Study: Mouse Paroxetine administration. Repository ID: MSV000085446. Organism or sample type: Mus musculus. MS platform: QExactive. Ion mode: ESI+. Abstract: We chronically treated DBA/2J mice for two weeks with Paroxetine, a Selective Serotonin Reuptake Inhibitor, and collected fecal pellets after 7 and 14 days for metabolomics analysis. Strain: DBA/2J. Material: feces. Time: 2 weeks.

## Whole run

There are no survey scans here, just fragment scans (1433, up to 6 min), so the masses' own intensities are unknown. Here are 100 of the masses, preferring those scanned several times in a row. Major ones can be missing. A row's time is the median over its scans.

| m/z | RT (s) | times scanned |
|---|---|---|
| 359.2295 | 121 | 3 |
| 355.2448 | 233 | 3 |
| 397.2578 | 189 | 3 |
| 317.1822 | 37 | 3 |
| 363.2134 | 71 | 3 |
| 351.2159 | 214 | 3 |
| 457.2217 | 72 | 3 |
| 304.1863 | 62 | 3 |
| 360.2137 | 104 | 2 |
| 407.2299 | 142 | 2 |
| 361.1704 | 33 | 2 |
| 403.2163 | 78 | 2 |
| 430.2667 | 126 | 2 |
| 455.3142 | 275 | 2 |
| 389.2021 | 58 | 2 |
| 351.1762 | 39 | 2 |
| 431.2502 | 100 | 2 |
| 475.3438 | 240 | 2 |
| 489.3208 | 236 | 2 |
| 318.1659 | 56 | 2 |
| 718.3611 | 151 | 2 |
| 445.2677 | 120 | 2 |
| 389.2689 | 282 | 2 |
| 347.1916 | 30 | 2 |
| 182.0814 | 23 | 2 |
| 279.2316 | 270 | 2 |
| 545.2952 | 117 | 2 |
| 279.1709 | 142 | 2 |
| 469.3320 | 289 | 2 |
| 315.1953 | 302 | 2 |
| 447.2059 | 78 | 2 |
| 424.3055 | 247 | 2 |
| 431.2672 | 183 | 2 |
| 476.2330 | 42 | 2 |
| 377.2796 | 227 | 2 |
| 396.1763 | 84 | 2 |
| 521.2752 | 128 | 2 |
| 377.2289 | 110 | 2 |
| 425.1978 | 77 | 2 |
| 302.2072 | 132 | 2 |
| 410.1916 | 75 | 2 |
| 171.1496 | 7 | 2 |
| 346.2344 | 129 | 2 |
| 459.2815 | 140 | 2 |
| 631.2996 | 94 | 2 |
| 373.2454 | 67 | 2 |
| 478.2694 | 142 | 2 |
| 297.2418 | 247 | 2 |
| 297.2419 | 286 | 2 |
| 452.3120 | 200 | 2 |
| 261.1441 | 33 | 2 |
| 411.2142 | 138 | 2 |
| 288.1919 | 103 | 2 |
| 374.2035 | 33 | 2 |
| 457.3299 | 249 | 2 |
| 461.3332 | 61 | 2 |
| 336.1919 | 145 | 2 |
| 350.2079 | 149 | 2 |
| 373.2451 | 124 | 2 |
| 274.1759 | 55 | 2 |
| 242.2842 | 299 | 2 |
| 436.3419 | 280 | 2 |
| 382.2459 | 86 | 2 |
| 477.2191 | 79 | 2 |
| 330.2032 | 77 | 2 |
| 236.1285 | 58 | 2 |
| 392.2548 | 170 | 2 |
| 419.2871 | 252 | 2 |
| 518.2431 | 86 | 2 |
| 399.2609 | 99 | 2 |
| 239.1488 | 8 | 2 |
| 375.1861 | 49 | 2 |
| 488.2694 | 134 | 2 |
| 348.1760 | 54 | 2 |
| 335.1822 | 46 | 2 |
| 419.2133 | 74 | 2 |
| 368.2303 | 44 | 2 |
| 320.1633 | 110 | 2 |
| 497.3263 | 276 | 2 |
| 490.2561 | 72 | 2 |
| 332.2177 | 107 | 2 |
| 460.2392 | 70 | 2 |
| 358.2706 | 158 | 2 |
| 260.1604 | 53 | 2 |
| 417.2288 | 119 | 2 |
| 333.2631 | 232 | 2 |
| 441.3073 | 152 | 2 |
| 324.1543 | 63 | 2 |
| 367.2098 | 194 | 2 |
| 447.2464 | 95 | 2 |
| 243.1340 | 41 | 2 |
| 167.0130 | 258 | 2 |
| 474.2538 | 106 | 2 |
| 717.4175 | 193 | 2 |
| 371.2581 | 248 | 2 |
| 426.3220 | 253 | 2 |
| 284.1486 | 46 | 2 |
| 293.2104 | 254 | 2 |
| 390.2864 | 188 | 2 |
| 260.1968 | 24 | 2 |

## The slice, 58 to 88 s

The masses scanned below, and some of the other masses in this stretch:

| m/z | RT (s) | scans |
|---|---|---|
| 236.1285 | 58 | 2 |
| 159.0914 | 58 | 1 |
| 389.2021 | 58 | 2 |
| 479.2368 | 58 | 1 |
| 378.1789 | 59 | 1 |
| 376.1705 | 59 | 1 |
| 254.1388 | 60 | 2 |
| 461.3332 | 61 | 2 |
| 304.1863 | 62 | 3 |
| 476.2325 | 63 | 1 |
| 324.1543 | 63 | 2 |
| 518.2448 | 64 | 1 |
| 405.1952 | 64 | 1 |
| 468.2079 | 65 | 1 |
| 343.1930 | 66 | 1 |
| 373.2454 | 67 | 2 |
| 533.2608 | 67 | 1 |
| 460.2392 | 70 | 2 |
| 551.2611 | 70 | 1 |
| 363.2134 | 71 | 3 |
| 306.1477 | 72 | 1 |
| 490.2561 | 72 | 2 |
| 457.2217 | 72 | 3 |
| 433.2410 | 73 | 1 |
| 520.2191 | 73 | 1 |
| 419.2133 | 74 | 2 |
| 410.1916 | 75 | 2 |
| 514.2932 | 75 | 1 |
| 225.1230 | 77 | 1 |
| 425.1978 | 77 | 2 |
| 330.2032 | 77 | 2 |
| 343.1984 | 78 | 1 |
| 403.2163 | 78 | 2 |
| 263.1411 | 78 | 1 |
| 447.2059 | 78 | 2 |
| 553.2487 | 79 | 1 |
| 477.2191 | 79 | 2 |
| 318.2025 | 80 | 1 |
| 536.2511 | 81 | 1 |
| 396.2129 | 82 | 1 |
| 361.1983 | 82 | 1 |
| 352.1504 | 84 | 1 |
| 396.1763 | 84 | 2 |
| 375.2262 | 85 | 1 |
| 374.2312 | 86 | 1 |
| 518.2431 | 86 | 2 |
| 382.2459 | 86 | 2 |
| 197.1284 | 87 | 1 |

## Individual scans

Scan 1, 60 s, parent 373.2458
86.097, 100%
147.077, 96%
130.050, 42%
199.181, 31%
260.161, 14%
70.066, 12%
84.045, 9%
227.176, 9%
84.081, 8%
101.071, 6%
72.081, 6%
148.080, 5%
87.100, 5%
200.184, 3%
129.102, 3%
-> [M+H]+ of C17H32N4O5; a weak lead is Ile-Ile-Gln, CCC(C)C(N)C(=O)NC(C(=O)NC(CCC(N)=O)C(=O)O)C(C)CC or something close to it.
Candidates for C17H32N4O5 [M+H]+, with the chance of each: 0.12 Ile-Ile-Gln, CCC(C)C(N)C(=O)NC(C(=O)NC(CCC(N)=O)C(=O)O)C(C)CC; 0.04 Ile-Leu-Gln, CCC(C)C(N)C(=O)NC(CC(C)C)C(=O)NC(CCC(N)=O)C(=O)O; 0.03 Leu-Leu-Gln, CC(C)CC(N)C(=O)NC(CC(C)C)C(=O)NC(CCC(N)=O)C(=O)O; 0.81 not listed
Peak assignments: 70.066 C4H8N+; 72.081 C4H10N+; 84.045 C4H6NO+; 84.081 C5H10N+; 86.097 C5H12N+; 101.071 C4H9N2O+; 130.050 C5H8NO3+; 147.077 C5H11N2O3+; 199.181 C11H23N2O+; 227.176 C12H23N2O2+; 260.161 C11H22N3O4+

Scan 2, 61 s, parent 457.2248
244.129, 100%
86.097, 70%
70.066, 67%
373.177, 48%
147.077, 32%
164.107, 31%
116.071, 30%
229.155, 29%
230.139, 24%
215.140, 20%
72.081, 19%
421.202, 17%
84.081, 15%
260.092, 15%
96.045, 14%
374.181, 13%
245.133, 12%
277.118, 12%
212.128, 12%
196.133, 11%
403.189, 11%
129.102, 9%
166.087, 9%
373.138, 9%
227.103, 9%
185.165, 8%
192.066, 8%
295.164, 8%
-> Losses from the precursor: 2 H2O to 421.202. Low-mass fragments fit 116.071 C5H10NO2+, 86.097 C5H12N+, 84.081 C5H10N+, 72.081 C4H10N+, 70.066 C4H8N+.

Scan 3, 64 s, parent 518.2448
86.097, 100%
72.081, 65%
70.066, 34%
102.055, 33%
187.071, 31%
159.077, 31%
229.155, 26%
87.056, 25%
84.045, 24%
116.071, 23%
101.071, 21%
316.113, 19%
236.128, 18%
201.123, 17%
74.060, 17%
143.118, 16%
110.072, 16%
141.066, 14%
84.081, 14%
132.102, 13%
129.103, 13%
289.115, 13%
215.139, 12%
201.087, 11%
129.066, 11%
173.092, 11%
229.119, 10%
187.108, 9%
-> Ion C21H36N5O10+, likely [M+H]+ of C21H35N5O10; structure open. This scan alone may not settle the call.
Peak assignments: 70.066 C4H8N+; 72.081 C4H10N+; 74.060 C3H8NO+; 84.045 C4H6NO+; 84.081 C5H10N+; 86.097 C5H12N+; 87.056 C3H7N2O+; 101.071 C4H9N2O+; 102.055 C4H8NO2+; 110.072 C5H8N3+; 116.071 C5H10NO2+; 129.066 C5H9N2O2+; 132.102 C6H14NO2+; 141.066 C6H9N2O2+; 143.118 C7H15N2O+; 159.077 C6H11N2O3+; 173.092 C7H13N2O3+; 187.071 C7H11N2O4+; 187.108 C8H15N2O3+; 201.087 C8H13N2O4+; 201.123 C9H17N2O3+; 215.139 C10H19N2O3+; 229.119 C10H17N2O4+; 229.155 C11H21N2O3+; 236.128 C13H18NO3+; 316.113 C12H18N3O7+

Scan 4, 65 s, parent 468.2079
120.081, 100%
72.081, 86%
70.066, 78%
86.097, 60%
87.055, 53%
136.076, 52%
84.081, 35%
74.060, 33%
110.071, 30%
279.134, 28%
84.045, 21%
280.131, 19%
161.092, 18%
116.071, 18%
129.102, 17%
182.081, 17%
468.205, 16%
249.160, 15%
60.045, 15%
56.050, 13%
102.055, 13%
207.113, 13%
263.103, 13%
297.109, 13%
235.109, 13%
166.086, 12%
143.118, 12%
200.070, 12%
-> Ion formula probably C20H30N5O8+.
Peak assignments: 56.050 C3H6N+; 60.045 C2H6NO+; 70.066 C4H8N+; 72.081 C4H10N+; 74.060 C3H8NO+; 84.045 C4H6NO+; 84.081 C5H10N+; 86.097 C5H12N+; 87.055 C3H7N2O+; 102.055 C4H8NO2+; 110.071 C5H8N3+; 116.071 C5H10NO2+; 136.076 C8H10NO+; 143.118 C7H15N2O+; 161.092 C6H13N2O3+; 166.086 C9H12NO2+; 182.081 C9H12NO3+; 200.070 C12H10NO2+; 207.113 C11H15N2O2+; 235.109 C12H15N2O3+; 249.160 C14H21N2O2+; 263.103 C13H15N2O4+; 279.134 C14H19N2O4+; 280.131 C13H18N3O4+; 297.109 C13H17N2O6+; 468.205 C20H30N5O8+ precursor

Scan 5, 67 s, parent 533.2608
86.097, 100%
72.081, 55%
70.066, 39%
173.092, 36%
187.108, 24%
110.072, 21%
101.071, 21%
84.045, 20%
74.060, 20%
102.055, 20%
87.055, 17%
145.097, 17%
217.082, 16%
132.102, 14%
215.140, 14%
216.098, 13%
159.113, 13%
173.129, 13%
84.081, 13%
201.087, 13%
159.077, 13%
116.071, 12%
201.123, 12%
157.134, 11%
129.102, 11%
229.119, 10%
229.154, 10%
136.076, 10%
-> Low-mass fragments fit 145.097 C6H13N2O2+, 116.071 C5H10NO2+, 102.055 C4H8NO2+, 101.071 C4H9N2O+, 87.055 C3H7N2O+, 86.097 C5H12N+, 84.081 C5H10N+, 84.045 C4H6NO+, 74.060 C3H8NO+, 72.081 C4H10N+, 70.066 C4H8N+.

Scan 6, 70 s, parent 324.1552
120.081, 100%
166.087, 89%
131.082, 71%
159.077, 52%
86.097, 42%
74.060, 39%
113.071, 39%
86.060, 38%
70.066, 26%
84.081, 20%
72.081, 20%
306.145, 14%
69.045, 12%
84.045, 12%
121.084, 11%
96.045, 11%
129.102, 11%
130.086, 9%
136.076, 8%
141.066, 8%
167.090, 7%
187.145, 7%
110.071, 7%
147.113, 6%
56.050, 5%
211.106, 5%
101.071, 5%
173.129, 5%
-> [M+H]+ of C15H21N3O5; a weak lead is Gly-Thr-Phe, CC(O)C(NC(=O)CN)C(=O)NC(Cc1ccccc1)C(=O)O or something close to it. Likely class: Carboxylic acids and derivatives.
Peak assignments: 56.050 C3H6N+; 69.045 C3H5N2+; 70.066 C4H8N+; 72.081 C4H10N+; 74.060 C3H8NO+; 84.045 C4H6NO+; 84.081 C5H10N+; 86.060 C4H8NO+; 86.097 C5H12N+; 96.045 C5H6NO+; 101.071 C4H9N2O+; 110.071 C5H8N3+; 113.071 C5H9N2O+; 130.086 C6H12NO2+; 131.082 C5H11N2O2+; 136.076 C8H10NO+; 141.066 C6H9N2O2+; 147.113 C6H15N2O2+; 159.077 C6H11N2O3+; 166.087 C9H12NO2+; 173.129 C8H17N2O2+; 187.145 C9H19N2O2+; 306.145 C15H20N3O4+

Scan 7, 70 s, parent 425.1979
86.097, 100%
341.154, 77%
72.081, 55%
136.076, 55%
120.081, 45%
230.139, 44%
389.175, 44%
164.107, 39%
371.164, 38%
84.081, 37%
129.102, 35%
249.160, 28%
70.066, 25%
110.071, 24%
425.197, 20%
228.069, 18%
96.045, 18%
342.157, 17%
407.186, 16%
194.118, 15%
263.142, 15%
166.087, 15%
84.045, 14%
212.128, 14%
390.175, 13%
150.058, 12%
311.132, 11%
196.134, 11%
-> Losses from the precursor: H2O to 407.186, 2 H2O to 389.175. Low-mass fragments fit 86.097 C5H12N+, 84.081 C5H10N+, 84.045 C4H6NO+, 72.081 C4H10N+, 70.066 C4H8N+.

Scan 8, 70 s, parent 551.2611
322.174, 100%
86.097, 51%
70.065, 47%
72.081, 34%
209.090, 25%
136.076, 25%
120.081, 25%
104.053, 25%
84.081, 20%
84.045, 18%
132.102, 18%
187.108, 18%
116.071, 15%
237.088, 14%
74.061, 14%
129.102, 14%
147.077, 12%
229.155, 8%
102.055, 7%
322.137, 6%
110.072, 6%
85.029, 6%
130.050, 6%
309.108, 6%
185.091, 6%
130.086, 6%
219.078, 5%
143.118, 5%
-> Ion formula probably C28H35N6O6+. Another ion of the same compound would help confirm this.
Peak assignments: 70.065 C4H8N+; 72.081 C4H10N+; 74.061 C3H8NO+; 84.045 C4H6NO+; 84.081 C5H10N+; 85.029 C4H5O2+; 86.097 C5H12N+; 102.055 C4H8NO2+; 110.072 C5H8N3+; 116.071 C5H10NO2+; 130.050 C5H8NO3+; 130.086 C6H12NO2+; 132.102 C6H14NO2+; 136.076 C8H10NO+; 143.118 C7H15N2O+; 147.077 C5H11N2O3+; 185.091 C8H13N2O3+; 187.108 C8H15N2O3+; 219.078 C11H11N2O3+; 229.155 C11H21N2O3+; 322.174 C11H24N5O6+

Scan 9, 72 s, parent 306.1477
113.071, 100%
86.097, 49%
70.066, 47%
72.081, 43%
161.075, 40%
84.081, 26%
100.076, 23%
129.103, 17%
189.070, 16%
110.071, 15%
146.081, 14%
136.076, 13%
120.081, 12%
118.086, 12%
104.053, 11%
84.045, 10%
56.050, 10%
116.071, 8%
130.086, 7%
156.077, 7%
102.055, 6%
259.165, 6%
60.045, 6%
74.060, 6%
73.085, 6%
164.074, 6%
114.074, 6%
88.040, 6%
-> [M+H]+ of C12H23N3O4S; a weak lead is Gly-Met-Val, CSCCC(NC(=O)CN)C(=O)NC(C(=O)O)C(C)C or something close to it. Likely class: Carboxylic acids and derivatives.
Peak assignments: 56.050 C3H6N+; 60.045 C2H6NO+; 70.066 C4H8N+; 72.081 C4H10N+; 74.060 C3H8NO+; 84.045 C4H6NO+; 84.081 C5H10N+; 86.097 C5H12N+; 88.040 C3H6NO2+; 100.076 C5H10NO+; 102.055 C4H8NO2+; 104.053 C4H10NS+; 110.071 C5H8N3+; 113.071 C5H9N2O+; 116.071 C5H10NO2+; 118.086 C5H12NO2+; 130.086 C6H12NO2+; 136.076 C8H10NO+; 146.081 C6H12NO3+; 156.077 C6H10N3O2+; 161.075 C6H13N2OS+; 164.074 C6H14NO2S+; 189.070 C7H13N2O2S+; 259.165 C12H23N2O4+

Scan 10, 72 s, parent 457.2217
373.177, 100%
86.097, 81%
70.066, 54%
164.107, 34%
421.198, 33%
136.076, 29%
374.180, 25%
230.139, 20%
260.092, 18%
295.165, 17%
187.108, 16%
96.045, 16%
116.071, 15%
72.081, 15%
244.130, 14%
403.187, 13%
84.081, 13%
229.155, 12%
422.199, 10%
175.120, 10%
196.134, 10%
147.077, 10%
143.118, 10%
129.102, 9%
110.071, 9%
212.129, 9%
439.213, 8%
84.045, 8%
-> Low-mass fragments fit 116.071 C5H10NO2+, 86.097 C5H12N+, 84.081 C5H10N+, 84.045 C4H6NO+, 72.081 C4H10N+, 70.066 C4H8N+.

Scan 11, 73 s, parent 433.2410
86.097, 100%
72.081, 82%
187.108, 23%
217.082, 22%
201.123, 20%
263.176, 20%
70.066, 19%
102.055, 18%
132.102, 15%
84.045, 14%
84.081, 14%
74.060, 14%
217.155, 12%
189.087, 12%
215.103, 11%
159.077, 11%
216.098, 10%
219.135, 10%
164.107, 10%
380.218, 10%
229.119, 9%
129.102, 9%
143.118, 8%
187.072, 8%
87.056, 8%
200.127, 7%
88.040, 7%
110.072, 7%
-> Low-mass fragments fit 102.055 C4H8NO2+, 88.040 C3H6NO2+, 87.056 C3H7N2O+, 86.097 C5H12N+, 84.081 C5H10N+, 84.045 C4H6NO+, 74.060 C3H8NO+, 72.081 C4H10N+, 70.066 C4H8N+.

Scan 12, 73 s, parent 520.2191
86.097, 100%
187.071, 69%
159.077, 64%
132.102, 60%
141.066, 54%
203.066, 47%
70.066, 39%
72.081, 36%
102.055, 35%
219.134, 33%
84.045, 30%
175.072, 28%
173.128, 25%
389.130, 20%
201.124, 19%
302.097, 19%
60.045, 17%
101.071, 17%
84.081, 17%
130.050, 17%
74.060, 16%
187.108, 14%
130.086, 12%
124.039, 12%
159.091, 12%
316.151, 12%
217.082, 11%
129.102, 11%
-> Low-mass fragments fit 159.091 C10H11N2+, 141.066 C6H9N2O2+, 130.050 C5H8NO3+, 102.055 C4H8NO2+, 101.071 C4H9N2O+, 86.097 C5H12N+, 84.081 C5H10N+, 84.045 C4H6NO+, 74.060 C3H8NO+, 72.081 C4H10N+, 70.066 C4H8N+, 60.045 C2H6NO+.

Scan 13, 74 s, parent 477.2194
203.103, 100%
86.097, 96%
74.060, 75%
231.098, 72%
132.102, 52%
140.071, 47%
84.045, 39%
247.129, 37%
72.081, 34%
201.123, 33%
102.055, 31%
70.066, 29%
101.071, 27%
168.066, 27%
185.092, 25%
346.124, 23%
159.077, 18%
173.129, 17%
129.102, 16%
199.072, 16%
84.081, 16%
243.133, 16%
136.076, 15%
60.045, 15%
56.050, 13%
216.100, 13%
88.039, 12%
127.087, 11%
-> Ion C19H33N4O10+, likely [M+H]+ of C19H32N4O10; structure open.
Peak assignments: 56.050 C3H6N+; 60.045 C2H6NO+; 70.066 C4H8N+; 72.081 C4H10N+; 74.060 C3H8NO+; 84.045 C4H6NO+; 84.081 C5H10N+; 86.097 C5H12N+; 88.039 C3H6NO2+; 101.071 C4H9N2O+; 102.055 C4H8NO2+; 127.087 C6H11N2O+; 132.102 C6H14NO2+; 136.076 C8H10NO+; 140.071 C7H10NO2+; 159.077 C6H11N2O3+; 168.066 C8H10NO3+; 173.129 C8H17N2O2+; 185.092 C8H13N2O3+; 199.072 C8H11N2O4+; 201.123 C9H17N2O3+; 203.103 C8H15N2O4+; 231.098 C9H15N2O5+; 243.133 C11H19N2O4+; 247.129 C10H19N2O5+; 346.124 C13H20N3O8+

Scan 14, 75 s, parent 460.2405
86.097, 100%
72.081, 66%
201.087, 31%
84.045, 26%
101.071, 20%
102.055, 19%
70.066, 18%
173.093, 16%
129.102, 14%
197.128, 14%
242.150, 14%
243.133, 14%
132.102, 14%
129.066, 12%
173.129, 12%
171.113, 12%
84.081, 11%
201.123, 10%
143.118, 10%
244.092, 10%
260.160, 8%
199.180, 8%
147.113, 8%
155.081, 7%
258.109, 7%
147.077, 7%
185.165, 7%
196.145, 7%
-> Ion C19H34N5O8+, likely [M+H]+ of C19H33N5O8; structure open.
Peak assignments: 70.066 C4H8N+; 72.081 C4H10N+; 84.045 C4H6NO+; 84.081 C5H10N+; 86.097 C5H12N+; 101.071 C4H9N2O+; 102.055 C4H8NO2+; 129.066 C5H9N2O2+; 132.102 C6H14NO2+; 143.118 C7H15N2O+; 147.077 C5H11N2O3+; 147.113 C6H15N2O2+; 155.081 C7H11N2O2+; 171.113 C8H15N2O2+; 173.093 C7H13N2O3+; 173.129 C8H17N2O2+; 185.165 C10H21N2O+; 196.145 C10H18N3O+; 197.128 C10H17N2O2+; 199.180 C11H23N2O+; 201.087 C8H13N2O4+; 201.123 C9H17N2O3+; 242.150 C11H20N3O3+; 243.133 C11H19N2O4+; 244.092 C9H14N3O5+; 258.109 C10H16N3O5+; 260.160 C11H22N3O4+

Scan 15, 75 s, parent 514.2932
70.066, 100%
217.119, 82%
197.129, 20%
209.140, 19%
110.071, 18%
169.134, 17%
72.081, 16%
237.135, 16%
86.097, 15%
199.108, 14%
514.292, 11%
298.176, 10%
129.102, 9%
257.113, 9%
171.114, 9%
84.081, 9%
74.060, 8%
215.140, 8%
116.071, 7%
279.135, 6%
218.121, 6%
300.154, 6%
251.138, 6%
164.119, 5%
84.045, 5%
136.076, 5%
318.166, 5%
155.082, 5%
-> Low-mass fragments fit 116.071 C5H10NO2+, 86.097 C5H12N+, 84.081 C5H10N+, 84.045 C4H6NO+, 74.060 C3H8NO+, 72.081 C4H10N+, 70.066 C4H8N+.

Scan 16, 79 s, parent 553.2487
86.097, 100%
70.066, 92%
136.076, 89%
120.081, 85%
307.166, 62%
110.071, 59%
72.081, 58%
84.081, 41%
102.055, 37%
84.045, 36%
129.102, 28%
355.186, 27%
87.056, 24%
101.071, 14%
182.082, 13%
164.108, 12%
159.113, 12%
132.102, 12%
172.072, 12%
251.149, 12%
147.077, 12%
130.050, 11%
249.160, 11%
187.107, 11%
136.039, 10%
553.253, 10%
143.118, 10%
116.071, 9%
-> Low-mass fragments fit 164.108 C10H14NO+, 147.077 C5H11N2O3+, 130.050 C5H8NO3+, 116.071 C5H10NO2+, 102.055 C4H8NO2+, 101.071 C4H9N2O+, 87.056 C3H7N2O+, 86.097 C5H12N+, 84.081 C5H10N+, 84.045 C4H6NO+, 72.081 C4H10N+, 70.066 C4H8N+.

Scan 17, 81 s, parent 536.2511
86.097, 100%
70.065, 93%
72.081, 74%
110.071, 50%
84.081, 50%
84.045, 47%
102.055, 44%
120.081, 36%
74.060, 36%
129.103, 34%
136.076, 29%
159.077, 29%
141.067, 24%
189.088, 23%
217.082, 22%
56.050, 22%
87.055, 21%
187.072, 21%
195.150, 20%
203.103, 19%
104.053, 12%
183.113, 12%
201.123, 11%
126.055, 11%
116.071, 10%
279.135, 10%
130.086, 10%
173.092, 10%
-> Low-mass fragments fit 116.071 C5H10NO2+, 102.055 C4H8NO2+, 87.055 C3H7N2O+, 86.097 C5H12N+, 84.081 C5H10N+, 84.045 C4H6NO+, 74.060 C3H8NO+, 72.081 C4H10N+, 70.065 C4H8N+, 56.050 C3H6N+.

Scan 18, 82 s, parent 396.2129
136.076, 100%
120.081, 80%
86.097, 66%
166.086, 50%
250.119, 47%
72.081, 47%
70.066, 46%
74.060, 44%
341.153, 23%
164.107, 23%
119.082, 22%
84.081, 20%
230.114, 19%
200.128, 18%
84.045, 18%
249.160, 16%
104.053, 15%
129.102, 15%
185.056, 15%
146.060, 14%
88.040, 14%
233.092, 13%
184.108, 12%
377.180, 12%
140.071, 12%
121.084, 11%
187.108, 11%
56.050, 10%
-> Ion formula probably C19H30N3O6+.
Candidates for C19H29N3O6 [M+H]+, with the chance of each: 0.14 Leu-Thr-Tyr, CC(C)CC(N)C(=O)NC(C(=O)NC(Cc1ccc(O)cc1)C(=O)O)C(C)O; 0.08 Leu-Tyr-Thr, CC(C)CC(N)C(=O)NC(Cc1ccc(O)cc1)C(=O)NC(C(=O)O)C(C)O; 0.05 Tyr-Leu-Thr, CC(C)CC(NC(=O)C(N)Cc1ccc(O)cc1)C(=O)NC(C(=O)O)C(C)O; 0.04 Ile-Thr-Tyr, CCC(C)C(N)C(=O)NC(C(=O)NC(Cc1ccc(O)cc1)C(=O)O)C(C)O; 0.03 Ile-Tyr-Thr, CCC(C)C(N)C(=O)NC(Cc1ccc(O)cc1)C(=O)NC(C(=O)O)C(C)O; 0.66 not listed
Peak assignments: 56.050 C3H6N+; 70.066 C4H8N+; 72.081 C4H10N+; 74.060 C3H8NO+; 84.045 C4H6NO+; 84.081 C5H10N+; 86.097 C5H12N+; 88.040 C3H6NO2+; 119.082 C4H11N2O2+; 136.076 C8H10NO+; 140.071 C7H10NO2+; 146.060 C9H8NO+; 164.107 C10H14NO+; 166.086 C9H12NO2+; 184.108 C8H14N3O2+; 185.056 C7H9N2O4+; 187.108 C8H15N2O3+; 200.128 C10H18NO3+; 230.114 C9H16N3O4+; 233.092 C12H13N2O3+; 249.160 C14H21N2O2+; 250.119 C12H16N3O3+

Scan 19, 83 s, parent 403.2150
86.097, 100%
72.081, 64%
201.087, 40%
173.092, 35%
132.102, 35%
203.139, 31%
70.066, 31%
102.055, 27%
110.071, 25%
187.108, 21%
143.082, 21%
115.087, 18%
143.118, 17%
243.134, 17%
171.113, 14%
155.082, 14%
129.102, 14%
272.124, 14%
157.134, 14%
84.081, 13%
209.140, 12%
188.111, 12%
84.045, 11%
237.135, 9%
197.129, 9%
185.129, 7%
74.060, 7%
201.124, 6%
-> Low-mass fragments fit 115.087 C5H11N2O+, 102.055 C4H8NO2+, 86.097 C5H12N+, 84.081 C5H10N+, 84.045 C4H6NO+, 74.060 C3H8NO+, 72.081 C4H10N+, 70.066 C4H8N+.

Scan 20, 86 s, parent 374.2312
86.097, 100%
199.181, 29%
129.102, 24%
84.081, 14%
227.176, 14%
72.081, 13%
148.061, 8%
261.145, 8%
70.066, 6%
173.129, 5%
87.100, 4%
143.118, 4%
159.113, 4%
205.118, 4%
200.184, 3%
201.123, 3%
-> [M+H]+ of C17H31N3O6; a weak lead is Ile-Ile-Glu, CCC(C)C(N)C(=O)NC(C(=O)NC(CCC(=O)O)C(=O)O)C(C)CC or something close to it.
Candidates for C17H31N3O6 [M+H]+, with the chance of each: 0.16 Ile-Ile-Glu, CCC(C)C(N)C(=O)NC(C(=O)NC(CCC(=O)O)C(=O)O)C(C)CC; 0.10 Leu-Leu-Glu, CC(C)CC(N)C(=O)NC(CC(C)C)C(=O)NC(CCC(=O)O)C(=O)O; 0.07 Ile-Leu-Glu, CCC(C)C(N)C(=O)NC(CC(C)C)C(=O)NC(CCC(=O)O)C(=O)O; 0.05 Leu-Ile-Glu, CCC(C)C(NC(=O)C(N)CC(C)C)C(=O)NC(CCC(=O)O)C(=O)O; 0.62 not listed
Peak assignments: 70.066 C4H8N+; 72.081 C4H10N+; 84.081 C5H10N+; 86.097 C5H12N+; 143.118 C7H15N2O+; 148.061 C5H10NO4+; 173.129 C8H17N2O2+; 199.181 C11H23N2O+; 227.176 C12H23N2O2+; 261.145 C11H21N2O5+

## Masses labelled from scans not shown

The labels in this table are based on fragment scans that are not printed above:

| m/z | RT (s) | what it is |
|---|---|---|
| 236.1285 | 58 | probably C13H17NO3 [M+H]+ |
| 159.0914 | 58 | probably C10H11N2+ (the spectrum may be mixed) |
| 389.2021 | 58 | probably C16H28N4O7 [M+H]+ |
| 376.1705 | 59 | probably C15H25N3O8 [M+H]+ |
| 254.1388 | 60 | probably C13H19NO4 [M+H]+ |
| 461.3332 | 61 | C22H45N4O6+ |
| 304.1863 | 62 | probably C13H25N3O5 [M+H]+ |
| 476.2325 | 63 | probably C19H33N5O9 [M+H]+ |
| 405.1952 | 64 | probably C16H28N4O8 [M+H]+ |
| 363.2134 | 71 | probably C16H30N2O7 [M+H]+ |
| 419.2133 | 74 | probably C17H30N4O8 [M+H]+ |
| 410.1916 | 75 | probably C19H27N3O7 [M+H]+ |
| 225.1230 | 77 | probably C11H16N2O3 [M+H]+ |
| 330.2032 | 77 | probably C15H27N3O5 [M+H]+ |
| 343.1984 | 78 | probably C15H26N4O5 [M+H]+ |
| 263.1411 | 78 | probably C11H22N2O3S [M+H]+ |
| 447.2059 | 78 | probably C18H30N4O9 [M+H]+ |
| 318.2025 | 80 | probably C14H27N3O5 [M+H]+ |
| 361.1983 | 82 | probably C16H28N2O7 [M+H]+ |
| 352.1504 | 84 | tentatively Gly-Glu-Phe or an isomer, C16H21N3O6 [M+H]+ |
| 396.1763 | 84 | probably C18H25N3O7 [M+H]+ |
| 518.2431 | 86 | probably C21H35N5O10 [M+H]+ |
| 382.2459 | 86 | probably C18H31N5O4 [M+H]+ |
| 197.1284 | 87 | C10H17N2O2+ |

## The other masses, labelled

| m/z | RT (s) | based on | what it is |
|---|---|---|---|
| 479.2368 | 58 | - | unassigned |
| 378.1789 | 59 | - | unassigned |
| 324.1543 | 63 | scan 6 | tentatively Gly-Thr-Phe or an isomer, C15H21N3O5 [M+H]+ |
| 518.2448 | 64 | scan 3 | probably C21H35N5O10 [M+H]+ |
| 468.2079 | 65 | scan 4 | tentatively C20H30N5O8+ |
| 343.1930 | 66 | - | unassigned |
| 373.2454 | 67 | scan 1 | tentatively Ile-Ile-Gln or an isomer, C17H32N4O5 [M+H]+ |
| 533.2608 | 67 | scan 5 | unassigned |
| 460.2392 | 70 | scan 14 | probably C19H33N5O8 [M+H]+ |
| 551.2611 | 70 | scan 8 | tentatively C28H35N6O6+ |
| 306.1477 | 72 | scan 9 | tentatively Gly-Met-Val or an isomer, C12H23N3O4S [M+H]+ |
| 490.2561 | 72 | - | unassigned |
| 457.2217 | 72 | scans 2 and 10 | unassigned |
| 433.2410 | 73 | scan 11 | unassigned |
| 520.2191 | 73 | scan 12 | unassigned |
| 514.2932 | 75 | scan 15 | unassigned |
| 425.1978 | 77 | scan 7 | unassigned |
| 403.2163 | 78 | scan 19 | unassigned |
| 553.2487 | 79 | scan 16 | unassigned |
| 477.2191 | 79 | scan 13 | probably C19H32N4O10 [M+H]+ |
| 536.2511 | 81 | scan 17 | unassigned |
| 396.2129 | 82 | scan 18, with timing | tentatively C19H30N3O6+, though it may just be [M+Na]+ of the molecule that gives 374.2312 (tentatively Ile-Ile-Glu or an isomer) |
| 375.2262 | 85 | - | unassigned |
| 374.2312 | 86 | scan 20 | tentatively Ile-Ile-Glu or an isomer, C17H31N3O6 [M+H]+ |